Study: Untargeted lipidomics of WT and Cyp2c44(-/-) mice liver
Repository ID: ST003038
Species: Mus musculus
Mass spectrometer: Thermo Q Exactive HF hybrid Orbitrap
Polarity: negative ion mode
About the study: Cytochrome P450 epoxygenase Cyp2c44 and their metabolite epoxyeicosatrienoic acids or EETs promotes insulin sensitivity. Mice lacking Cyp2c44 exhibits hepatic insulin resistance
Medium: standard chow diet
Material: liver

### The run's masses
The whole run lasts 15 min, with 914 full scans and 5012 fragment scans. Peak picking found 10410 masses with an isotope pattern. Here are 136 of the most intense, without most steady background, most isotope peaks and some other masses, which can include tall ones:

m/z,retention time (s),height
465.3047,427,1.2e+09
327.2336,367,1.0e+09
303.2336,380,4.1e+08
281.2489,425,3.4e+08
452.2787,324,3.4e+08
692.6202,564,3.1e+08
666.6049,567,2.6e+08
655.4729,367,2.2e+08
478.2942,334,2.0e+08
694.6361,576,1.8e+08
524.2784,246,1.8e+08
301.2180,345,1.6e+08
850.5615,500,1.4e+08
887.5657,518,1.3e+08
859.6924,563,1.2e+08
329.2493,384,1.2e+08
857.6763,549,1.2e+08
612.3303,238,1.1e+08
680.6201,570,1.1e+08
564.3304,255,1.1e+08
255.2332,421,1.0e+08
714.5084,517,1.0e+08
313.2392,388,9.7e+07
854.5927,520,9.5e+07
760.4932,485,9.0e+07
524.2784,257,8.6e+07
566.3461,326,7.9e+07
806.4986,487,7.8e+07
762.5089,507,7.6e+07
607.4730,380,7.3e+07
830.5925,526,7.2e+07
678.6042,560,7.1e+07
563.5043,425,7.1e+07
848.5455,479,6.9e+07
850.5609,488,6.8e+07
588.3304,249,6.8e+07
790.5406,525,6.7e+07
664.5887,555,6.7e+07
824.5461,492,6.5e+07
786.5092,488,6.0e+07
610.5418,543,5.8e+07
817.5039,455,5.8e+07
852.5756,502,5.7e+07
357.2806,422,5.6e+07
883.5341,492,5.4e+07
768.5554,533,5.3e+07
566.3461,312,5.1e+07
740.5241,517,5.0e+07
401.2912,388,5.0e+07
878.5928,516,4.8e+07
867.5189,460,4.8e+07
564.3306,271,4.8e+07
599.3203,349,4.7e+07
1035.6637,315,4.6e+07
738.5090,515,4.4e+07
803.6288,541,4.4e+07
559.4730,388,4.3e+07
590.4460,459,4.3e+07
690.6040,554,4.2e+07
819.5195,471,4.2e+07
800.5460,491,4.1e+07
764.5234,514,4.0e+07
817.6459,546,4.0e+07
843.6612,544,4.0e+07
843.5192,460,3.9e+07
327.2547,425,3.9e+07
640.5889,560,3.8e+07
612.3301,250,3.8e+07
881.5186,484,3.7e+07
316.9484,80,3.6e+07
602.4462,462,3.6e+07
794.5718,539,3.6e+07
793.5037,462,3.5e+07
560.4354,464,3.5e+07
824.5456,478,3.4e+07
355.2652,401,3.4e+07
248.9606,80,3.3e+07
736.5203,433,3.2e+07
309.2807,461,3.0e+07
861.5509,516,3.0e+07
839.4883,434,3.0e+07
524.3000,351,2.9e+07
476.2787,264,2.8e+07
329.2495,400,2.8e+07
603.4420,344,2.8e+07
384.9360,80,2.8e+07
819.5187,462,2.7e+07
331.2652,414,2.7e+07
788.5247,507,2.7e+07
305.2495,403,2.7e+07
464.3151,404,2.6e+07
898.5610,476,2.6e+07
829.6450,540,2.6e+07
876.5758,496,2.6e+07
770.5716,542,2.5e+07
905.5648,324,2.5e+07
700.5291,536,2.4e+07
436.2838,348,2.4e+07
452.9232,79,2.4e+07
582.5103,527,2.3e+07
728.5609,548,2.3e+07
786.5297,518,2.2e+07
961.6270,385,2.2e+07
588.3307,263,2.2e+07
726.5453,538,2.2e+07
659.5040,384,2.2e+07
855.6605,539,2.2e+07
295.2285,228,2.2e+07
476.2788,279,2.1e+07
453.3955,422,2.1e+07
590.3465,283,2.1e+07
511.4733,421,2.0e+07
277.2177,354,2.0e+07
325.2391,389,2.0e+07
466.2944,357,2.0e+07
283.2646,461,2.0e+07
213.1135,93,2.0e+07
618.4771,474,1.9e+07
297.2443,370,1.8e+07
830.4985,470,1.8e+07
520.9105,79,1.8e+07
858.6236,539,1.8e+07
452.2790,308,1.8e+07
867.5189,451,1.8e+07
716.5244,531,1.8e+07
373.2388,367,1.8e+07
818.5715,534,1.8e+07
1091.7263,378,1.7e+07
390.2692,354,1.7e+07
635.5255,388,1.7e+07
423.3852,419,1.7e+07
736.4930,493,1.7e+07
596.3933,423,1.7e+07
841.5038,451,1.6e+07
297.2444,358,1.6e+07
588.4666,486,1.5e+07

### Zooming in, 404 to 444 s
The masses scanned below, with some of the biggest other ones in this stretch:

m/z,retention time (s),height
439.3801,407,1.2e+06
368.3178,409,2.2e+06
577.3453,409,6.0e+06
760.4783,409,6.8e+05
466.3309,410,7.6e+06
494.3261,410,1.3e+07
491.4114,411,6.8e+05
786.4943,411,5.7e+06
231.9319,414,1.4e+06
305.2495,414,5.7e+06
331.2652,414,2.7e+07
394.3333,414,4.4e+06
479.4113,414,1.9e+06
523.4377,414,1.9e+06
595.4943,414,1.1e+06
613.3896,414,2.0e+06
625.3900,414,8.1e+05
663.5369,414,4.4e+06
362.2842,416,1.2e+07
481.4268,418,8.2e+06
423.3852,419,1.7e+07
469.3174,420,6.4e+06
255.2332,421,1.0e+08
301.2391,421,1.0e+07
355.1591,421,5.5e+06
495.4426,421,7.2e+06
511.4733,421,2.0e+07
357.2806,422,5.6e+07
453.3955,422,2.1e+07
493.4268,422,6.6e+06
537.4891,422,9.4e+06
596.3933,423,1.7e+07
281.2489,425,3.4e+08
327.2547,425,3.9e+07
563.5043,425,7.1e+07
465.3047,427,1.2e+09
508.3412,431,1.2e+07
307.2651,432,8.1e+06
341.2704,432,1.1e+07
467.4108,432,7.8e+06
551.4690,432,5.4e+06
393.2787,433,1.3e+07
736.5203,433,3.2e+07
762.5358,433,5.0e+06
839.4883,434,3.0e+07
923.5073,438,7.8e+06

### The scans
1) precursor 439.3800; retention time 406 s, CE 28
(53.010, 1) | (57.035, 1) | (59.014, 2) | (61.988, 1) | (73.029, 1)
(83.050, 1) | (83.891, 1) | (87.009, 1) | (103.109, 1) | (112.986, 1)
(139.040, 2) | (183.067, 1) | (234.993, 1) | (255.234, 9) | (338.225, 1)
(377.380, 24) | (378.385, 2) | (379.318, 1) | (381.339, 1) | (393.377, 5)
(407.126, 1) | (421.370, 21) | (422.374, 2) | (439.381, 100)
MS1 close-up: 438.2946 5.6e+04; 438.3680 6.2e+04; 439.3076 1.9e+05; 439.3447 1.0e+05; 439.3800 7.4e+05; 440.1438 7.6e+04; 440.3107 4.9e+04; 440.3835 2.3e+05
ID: Ion formula C27H51O4-; adduct and structure open. Estimated probability 0.99.
Fragment ions: 439.381: precursor | 421.370: C27H49O3- loss of H2O | 381.339: C24H45O3- loss of C3H6O | 377.380: C26H49O- loss of CH2O3 | 255.234: C16H31O2- | 139.040: C7H7O3- | 73.029: C3H5O2- | 59.014: C2H3O2-

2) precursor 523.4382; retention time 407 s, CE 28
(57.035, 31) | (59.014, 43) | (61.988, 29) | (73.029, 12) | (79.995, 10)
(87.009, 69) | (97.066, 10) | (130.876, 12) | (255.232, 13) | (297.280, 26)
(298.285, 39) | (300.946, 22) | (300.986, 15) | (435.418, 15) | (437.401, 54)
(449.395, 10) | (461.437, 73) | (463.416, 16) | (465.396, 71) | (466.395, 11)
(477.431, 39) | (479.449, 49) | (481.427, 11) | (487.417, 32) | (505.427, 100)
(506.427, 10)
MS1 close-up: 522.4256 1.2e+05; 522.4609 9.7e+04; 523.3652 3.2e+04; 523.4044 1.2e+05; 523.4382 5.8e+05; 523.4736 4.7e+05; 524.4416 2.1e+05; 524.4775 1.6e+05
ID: Ion formula C32H59O5-; adduct and structure open. Estimated probability 0.99.
Fragment ions: 505.427: C32H57O4- loss of H2O | 487.417: C32H55O3- loss of 2 H2O | 481.427: C30H57O4- loss of C2H2O | 479.449: C31H59O3- loss of CO2 | 477.431: C31H57O3- loss of CH2O2 | 465.396: C29H53O4- loss of C3H6O | 463.416: C30H55O3- loss of C2H4O2 | 461.437: C31H57O2- loss of CH2O3 | 437.401: C28H53O3- loss of C4H6O2 | 297.280: C19H37O2- | 97.066: C6H9O- | 87.009: C3H3O3- | 73.029: C3H5O2- | 59.014: C2H3O2- | 57.035: C3H5O-

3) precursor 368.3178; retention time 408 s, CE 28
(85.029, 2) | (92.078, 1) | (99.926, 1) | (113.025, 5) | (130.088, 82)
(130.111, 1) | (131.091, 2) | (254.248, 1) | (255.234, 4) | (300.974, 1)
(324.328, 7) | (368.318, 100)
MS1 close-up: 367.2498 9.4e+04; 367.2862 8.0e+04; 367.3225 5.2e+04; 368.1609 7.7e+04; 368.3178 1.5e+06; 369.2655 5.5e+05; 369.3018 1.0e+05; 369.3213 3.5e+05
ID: Ion C22H42NO3-, likely [M-H]- of C22H43NO3; structure open. Estimated probability 0.99. Class: Carboxylic acids and derivatives.
Fragment ions: 368.318: precursor | 324.328: C21H42NO- loss of CO2 | 255.234: C16H31O2- | 130.088: C6H12NO2- | 113.025: C5H5O3-

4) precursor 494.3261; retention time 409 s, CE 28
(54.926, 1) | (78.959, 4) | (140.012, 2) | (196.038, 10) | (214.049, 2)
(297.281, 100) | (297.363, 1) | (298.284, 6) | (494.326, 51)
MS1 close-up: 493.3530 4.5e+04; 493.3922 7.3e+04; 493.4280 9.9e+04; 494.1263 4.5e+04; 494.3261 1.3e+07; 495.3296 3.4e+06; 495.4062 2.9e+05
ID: Level 3: LPE 19:0 | C24H50NO7P | [M-H]-.
Fragment ions: 494.326: precursor | 297.281: C19H37O2- | 196.038: C5H11NO5P-

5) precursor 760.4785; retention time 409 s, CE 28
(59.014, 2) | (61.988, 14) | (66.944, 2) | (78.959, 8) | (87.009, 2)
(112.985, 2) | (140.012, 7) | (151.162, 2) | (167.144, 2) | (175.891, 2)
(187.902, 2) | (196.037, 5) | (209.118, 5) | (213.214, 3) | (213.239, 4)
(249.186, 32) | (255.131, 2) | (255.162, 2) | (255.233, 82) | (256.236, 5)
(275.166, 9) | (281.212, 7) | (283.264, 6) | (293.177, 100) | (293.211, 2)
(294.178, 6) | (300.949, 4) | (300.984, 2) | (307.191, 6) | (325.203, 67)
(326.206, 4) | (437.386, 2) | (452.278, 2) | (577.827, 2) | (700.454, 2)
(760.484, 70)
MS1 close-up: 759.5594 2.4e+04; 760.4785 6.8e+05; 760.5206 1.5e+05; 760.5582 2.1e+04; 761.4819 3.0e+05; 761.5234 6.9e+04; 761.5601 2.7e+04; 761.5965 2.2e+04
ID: Tentative: PE 34:3;O3 (C39H72NO11P, [M-H]-). Compound class: phosphatidylethanolamine.
Fragment ions: 760.484: precursor | 325.203: C18H29O5- | 307.191: C18H27O4- | 293.177: C17H25O4- | 275.166: C17H23O3- | 255.233: C16H31O2- | 249.186: C16H25O2- | 196.037: C5H11NO5P-

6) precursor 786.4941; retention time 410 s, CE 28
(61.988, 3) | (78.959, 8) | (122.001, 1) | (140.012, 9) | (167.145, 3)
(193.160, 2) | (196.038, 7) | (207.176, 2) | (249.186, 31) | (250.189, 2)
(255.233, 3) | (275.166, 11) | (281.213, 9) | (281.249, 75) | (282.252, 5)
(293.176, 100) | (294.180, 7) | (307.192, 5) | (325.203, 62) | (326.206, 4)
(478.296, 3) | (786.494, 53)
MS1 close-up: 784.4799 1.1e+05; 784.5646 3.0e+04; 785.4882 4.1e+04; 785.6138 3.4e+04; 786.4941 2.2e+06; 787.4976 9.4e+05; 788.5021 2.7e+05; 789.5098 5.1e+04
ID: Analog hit: PE 34:3;O3 | [M-H]- | delta +26.0157 | +C2H2. Ion C41H73NO11P-, neutral C41H74NO11P. Suggests C2H2 more (two carbons and a double bond). The scaffold is a hypothesis.
Fragment ions: 786.494: precursor | 478.296: C23H45NO7P- | 325.203: C18H29O5- | 307.192: C18H27O4- | 293.176: C17H25O4- | 281.249: C18H33O2- | 281.213: C17H29O3- | 275.166: C17H23O3- | 255.233: C16H31O2- | 249.186: C16H25O2- | 196.038: C5H11NO5P- | 193.160: C13H21O-

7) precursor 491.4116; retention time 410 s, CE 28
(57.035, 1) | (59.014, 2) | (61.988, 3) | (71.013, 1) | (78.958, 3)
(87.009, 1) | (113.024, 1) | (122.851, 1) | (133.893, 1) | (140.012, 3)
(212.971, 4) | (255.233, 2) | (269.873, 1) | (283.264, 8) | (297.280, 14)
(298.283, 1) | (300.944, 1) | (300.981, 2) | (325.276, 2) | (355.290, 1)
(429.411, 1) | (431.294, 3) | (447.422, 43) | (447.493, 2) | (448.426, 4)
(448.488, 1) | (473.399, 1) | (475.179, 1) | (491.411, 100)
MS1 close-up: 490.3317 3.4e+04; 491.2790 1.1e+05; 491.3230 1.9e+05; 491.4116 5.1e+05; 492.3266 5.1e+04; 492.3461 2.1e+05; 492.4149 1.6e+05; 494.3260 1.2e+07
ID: Ion C31H55O4-, likely [M-H]- of C31H56O4; structure open. Estimated probability 0.95. Class: Fatty Acyls.
Fragment ions: 491.411: precursor | 447.422: C30H55O2- loss of CO2 | 325.276: C20H37O3- | 297.280: C19H37O2- | 283.264: C18H35O2- | 255.233: C16H31O2-

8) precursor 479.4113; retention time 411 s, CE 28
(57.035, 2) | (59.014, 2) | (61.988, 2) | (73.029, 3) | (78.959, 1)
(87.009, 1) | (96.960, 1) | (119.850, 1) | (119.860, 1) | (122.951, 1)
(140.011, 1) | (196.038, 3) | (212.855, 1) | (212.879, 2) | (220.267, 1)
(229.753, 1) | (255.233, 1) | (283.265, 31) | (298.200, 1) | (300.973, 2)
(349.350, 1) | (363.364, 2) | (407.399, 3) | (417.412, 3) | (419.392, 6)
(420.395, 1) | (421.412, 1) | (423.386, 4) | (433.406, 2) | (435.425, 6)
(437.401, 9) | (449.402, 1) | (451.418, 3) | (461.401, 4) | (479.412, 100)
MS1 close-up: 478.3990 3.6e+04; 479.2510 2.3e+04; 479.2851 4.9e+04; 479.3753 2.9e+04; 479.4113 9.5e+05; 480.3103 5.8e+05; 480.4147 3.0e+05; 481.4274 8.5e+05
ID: Ion formula C30H55O4-; adduct and structure open. Estimated probability 1.00.
Fragment ions: 479.412: precursor | 461.401: C30H53O3- loss of H2O | 451.418: C29H55O3- loss of CO | 437.401: C28H53O3- loss of C2H2O | 433.406: C29H53O2- loss of CH2O2 | 423.386: C27H51O3- loss of C3H4O | 419.392: C28H51O2- loss of C2H4O2 | 417.412: C29H53O- loss of CH2O3 | 363.364: C25H47O- | 283.265: C18H35O2- | 73.029: C3H5O2- | 59.014: C2H3O2- | 57.035: C3H5O-

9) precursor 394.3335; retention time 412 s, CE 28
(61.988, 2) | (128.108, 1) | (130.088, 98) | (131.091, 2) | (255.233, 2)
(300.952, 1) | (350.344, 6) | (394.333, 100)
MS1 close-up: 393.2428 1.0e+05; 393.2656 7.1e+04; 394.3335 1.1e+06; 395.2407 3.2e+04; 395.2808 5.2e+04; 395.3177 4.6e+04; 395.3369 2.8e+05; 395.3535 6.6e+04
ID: Ion C24H44NO3-, likely [M-H]- of C24H45NO3; structure open. Estimated probability 0.99. Class: Carboxylic acids and derivatives.
Fragment ions: 394.333: precursor | 350.344: C23H44NO- loss of CO2 | 130.088: C6H12NO2-

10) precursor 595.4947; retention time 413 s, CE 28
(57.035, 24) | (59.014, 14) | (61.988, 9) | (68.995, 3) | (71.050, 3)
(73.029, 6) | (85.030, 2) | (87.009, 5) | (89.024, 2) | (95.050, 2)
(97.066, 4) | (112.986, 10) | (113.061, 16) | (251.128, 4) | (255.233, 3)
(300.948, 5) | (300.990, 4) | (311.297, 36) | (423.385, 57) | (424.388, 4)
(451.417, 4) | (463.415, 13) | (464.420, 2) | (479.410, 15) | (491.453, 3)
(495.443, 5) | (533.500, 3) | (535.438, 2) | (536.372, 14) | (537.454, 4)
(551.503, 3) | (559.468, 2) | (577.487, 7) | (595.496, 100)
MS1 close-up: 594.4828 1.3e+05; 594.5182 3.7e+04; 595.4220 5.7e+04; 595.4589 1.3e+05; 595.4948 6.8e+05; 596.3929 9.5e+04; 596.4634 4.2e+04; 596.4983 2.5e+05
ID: Ion formula probably C36H67O6-. Estimated probability 0.78.
Fragment ions: 595.496: precursor | 577.487: C36H65O5- loss of H2O | 551.503: C35H67O4- loss of CO2 | 537.454: C33H61O5- loss of C3H6O | 495.443: C31H59O4- | 479.410: C30H55O4- | 463.415: C30H55O3- | 451.417: C29H55O3- | 423.385: C27H51O3- | 311.297: C20H39O2- | 255.233: C16H31O2- | 251.128: C14H19O4- | 113.061: C6H9O2- | 97.066: C6H9O- | 87.009: C3H3O3- | 73.029: C3H5O2- | 71.050: C4H7O- | 59.014: C2H3O2- | 57.035: C3H5O-

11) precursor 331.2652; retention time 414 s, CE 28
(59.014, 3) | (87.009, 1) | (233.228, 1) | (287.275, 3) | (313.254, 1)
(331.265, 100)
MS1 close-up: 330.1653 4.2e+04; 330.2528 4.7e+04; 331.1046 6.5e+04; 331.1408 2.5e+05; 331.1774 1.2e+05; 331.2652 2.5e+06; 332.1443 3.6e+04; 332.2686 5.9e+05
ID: Ion formula C22H35O2-; adduct and structure open. Estimated probability 1.00. Class: Fatty Acyls.
Fragment ions: 331.265: precursor | 313.254: C22H33O- loss of H2O | 287.275: C21H35- loss of CO2 | 233.228: C17H29- loss of C5H6O2 | 59.014: C2H3O2-

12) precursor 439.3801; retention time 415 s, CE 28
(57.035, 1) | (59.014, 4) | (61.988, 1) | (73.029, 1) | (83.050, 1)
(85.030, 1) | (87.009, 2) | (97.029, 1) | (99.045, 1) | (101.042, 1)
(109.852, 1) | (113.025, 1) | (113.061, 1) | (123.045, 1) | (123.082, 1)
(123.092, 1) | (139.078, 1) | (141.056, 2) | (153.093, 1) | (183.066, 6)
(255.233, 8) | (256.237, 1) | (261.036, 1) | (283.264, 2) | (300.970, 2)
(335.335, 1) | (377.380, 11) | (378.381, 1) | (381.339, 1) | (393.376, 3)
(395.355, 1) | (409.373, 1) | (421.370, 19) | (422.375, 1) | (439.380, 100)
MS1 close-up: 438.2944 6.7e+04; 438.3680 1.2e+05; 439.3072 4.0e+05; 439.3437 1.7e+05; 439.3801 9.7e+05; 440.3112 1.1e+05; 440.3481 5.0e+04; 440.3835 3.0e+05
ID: Ion formula C27H51O4-; adduct and structure open. Estimated probability 0.99.
Fragment ions: 439.380: precursor | 421.370: C27H49O3- loss of H2O | 395.355: C25H47O3- loss of C2H4O | 393.376: C26H49O2- loss of CH2O2 | 381.339: C24H45O3- loss of C3H6O | 377.380: C26H49O- loss of CH2O3 | 283.264: C18H35O2- | 255.233: C16H31O2- | 141.056: C7H9O3- | 123.045: C7H7O2- | 99.045: C5H7O2- | 87.009: C3H3O3- | 83.050: C5H7O- | 73.029: C3H5O2- | 59.014: C2H3O2- | 57.035: C3H5O-

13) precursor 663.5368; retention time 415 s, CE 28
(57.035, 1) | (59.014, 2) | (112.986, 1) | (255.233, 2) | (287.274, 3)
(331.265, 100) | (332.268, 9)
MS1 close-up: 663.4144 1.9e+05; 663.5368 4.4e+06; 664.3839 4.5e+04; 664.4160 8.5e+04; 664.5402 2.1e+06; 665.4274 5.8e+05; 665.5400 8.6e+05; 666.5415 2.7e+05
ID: Ion formula C44H71O4-; adduct and structure open. Estimated probability 0.98. Class: Fatty Acyls.
Fragment ions: 331.265: C22H35O2-

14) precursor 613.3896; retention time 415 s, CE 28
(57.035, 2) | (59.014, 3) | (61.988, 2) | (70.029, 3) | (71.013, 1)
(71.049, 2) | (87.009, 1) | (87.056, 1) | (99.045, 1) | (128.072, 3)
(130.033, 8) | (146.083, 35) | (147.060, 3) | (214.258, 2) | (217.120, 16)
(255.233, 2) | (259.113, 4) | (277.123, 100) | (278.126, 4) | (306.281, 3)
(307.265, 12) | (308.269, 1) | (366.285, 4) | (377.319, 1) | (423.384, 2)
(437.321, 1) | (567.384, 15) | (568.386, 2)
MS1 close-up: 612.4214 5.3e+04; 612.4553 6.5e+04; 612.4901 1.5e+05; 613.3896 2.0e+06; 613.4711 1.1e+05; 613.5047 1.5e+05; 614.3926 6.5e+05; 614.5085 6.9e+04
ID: Mass differences fit CH2O2 to 567.384. Formula candidates: C32H57N2O7S- 0.86. Under C32H57N2O7S-: fragment formulas: 567.384 C31H55N2O5S-, 366.285 C22H40NOS-, 307.265 C20H35O2-, 217.120 C9H17N2O4-, 146.083 C6H12NO3-, 130.033 C5H8NOS-.

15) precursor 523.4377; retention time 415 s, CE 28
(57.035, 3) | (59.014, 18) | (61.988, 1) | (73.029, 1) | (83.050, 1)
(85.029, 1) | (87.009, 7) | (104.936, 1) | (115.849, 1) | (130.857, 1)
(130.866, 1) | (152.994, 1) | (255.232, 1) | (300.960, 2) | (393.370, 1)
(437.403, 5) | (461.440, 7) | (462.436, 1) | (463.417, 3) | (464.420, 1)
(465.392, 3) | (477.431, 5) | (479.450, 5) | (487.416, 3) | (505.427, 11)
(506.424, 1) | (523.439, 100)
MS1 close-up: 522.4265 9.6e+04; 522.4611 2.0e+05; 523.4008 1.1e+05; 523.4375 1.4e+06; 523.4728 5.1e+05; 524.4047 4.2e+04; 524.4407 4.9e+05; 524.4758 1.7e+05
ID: Ion formula C32H59O5-; adduct and structure open. Estimated probability 0.99.
Fragment ions: 523.439: precursor | 505.427: C32H57O4- loss of H2O | 487.416: C32H55O3- loss of 2 H2O | 477.431: C31H57O3- loss of CH2O2 | 463.417: C30H55O3- loss of C2H4O2 | 87.009: C3H3O3- | 59.014: C2H3O2- | 57.035: C3H5O-

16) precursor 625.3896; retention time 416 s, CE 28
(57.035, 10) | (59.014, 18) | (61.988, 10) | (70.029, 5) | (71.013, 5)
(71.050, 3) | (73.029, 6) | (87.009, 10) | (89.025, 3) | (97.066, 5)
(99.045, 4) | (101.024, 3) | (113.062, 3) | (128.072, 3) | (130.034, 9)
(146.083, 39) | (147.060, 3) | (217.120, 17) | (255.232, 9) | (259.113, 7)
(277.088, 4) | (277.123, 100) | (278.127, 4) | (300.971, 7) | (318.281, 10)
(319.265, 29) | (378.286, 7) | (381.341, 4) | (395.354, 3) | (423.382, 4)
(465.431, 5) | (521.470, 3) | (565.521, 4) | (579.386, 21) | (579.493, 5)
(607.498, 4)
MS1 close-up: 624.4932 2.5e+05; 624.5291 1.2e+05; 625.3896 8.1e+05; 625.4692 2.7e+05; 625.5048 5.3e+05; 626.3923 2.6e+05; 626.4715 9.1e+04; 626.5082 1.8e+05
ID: By mass alone: 146.083 C6H12NO3-, 87.009 C3H3O3-, 73.029 C3H5O2-, 59.014 C2H3O2-, 57.035 C3H5O-. Formula candidates: C33H57N2O7S- 0.40. The spectrum may be mixed.

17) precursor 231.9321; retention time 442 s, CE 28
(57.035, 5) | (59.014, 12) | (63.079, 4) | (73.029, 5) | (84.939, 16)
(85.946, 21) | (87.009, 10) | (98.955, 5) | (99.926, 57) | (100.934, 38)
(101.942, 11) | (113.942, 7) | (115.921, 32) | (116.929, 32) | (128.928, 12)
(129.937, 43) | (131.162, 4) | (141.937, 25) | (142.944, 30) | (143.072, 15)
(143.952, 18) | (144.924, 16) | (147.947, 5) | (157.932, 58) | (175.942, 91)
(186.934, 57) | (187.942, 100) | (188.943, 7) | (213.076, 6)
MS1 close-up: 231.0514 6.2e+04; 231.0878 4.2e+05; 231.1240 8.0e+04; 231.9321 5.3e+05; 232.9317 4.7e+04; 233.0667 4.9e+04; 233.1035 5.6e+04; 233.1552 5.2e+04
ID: Reads as inorganic or metal-containing ion. Estimated probability 0.80.

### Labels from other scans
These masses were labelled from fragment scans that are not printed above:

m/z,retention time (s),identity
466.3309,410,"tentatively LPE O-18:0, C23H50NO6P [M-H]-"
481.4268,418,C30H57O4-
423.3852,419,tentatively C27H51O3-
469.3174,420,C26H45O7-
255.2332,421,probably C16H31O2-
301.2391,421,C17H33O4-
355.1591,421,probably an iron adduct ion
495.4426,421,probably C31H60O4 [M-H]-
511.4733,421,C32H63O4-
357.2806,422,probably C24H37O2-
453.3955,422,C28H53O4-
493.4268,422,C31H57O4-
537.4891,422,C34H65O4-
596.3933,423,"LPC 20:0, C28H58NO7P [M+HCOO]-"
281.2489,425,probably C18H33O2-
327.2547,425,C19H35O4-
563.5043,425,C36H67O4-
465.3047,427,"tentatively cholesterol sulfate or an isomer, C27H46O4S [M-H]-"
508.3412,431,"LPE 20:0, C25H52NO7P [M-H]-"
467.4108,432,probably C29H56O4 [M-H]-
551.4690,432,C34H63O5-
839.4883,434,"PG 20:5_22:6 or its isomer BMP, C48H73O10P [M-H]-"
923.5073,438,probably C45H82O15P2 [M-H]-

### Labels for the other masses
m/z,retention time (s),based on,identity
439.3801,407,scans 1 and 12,C27H51O4-
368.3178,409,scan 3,probably C22H43NO3 [M-H]-
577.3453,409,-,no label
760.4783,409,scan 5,"tentatively PE 34:3;O3 or an isomer, C39H72NO11P [M-H]-"
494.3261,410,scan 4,"LPE 19:0, C24H50NO7P [M-H]-"
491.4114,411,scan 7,probably C31H56O4 [M-H]-
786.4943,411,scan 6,probably C41H74NO11P [M-H]-
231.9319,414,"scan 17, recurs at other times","probably an inorganic or metal-containing ion (perhaps background, or a peak's tail)"
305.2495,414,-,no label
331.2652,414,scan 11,C22H35O2-
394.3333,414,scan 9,probably C24H45NO3 [M-H]-
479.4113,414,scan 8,C30H55O4-
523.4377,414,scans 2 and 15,C32H59O5-
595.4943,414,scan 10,tentatively C36H67O6-
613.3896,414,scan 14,no label
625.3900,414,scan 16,no label
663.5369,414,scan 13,C44H71O4-
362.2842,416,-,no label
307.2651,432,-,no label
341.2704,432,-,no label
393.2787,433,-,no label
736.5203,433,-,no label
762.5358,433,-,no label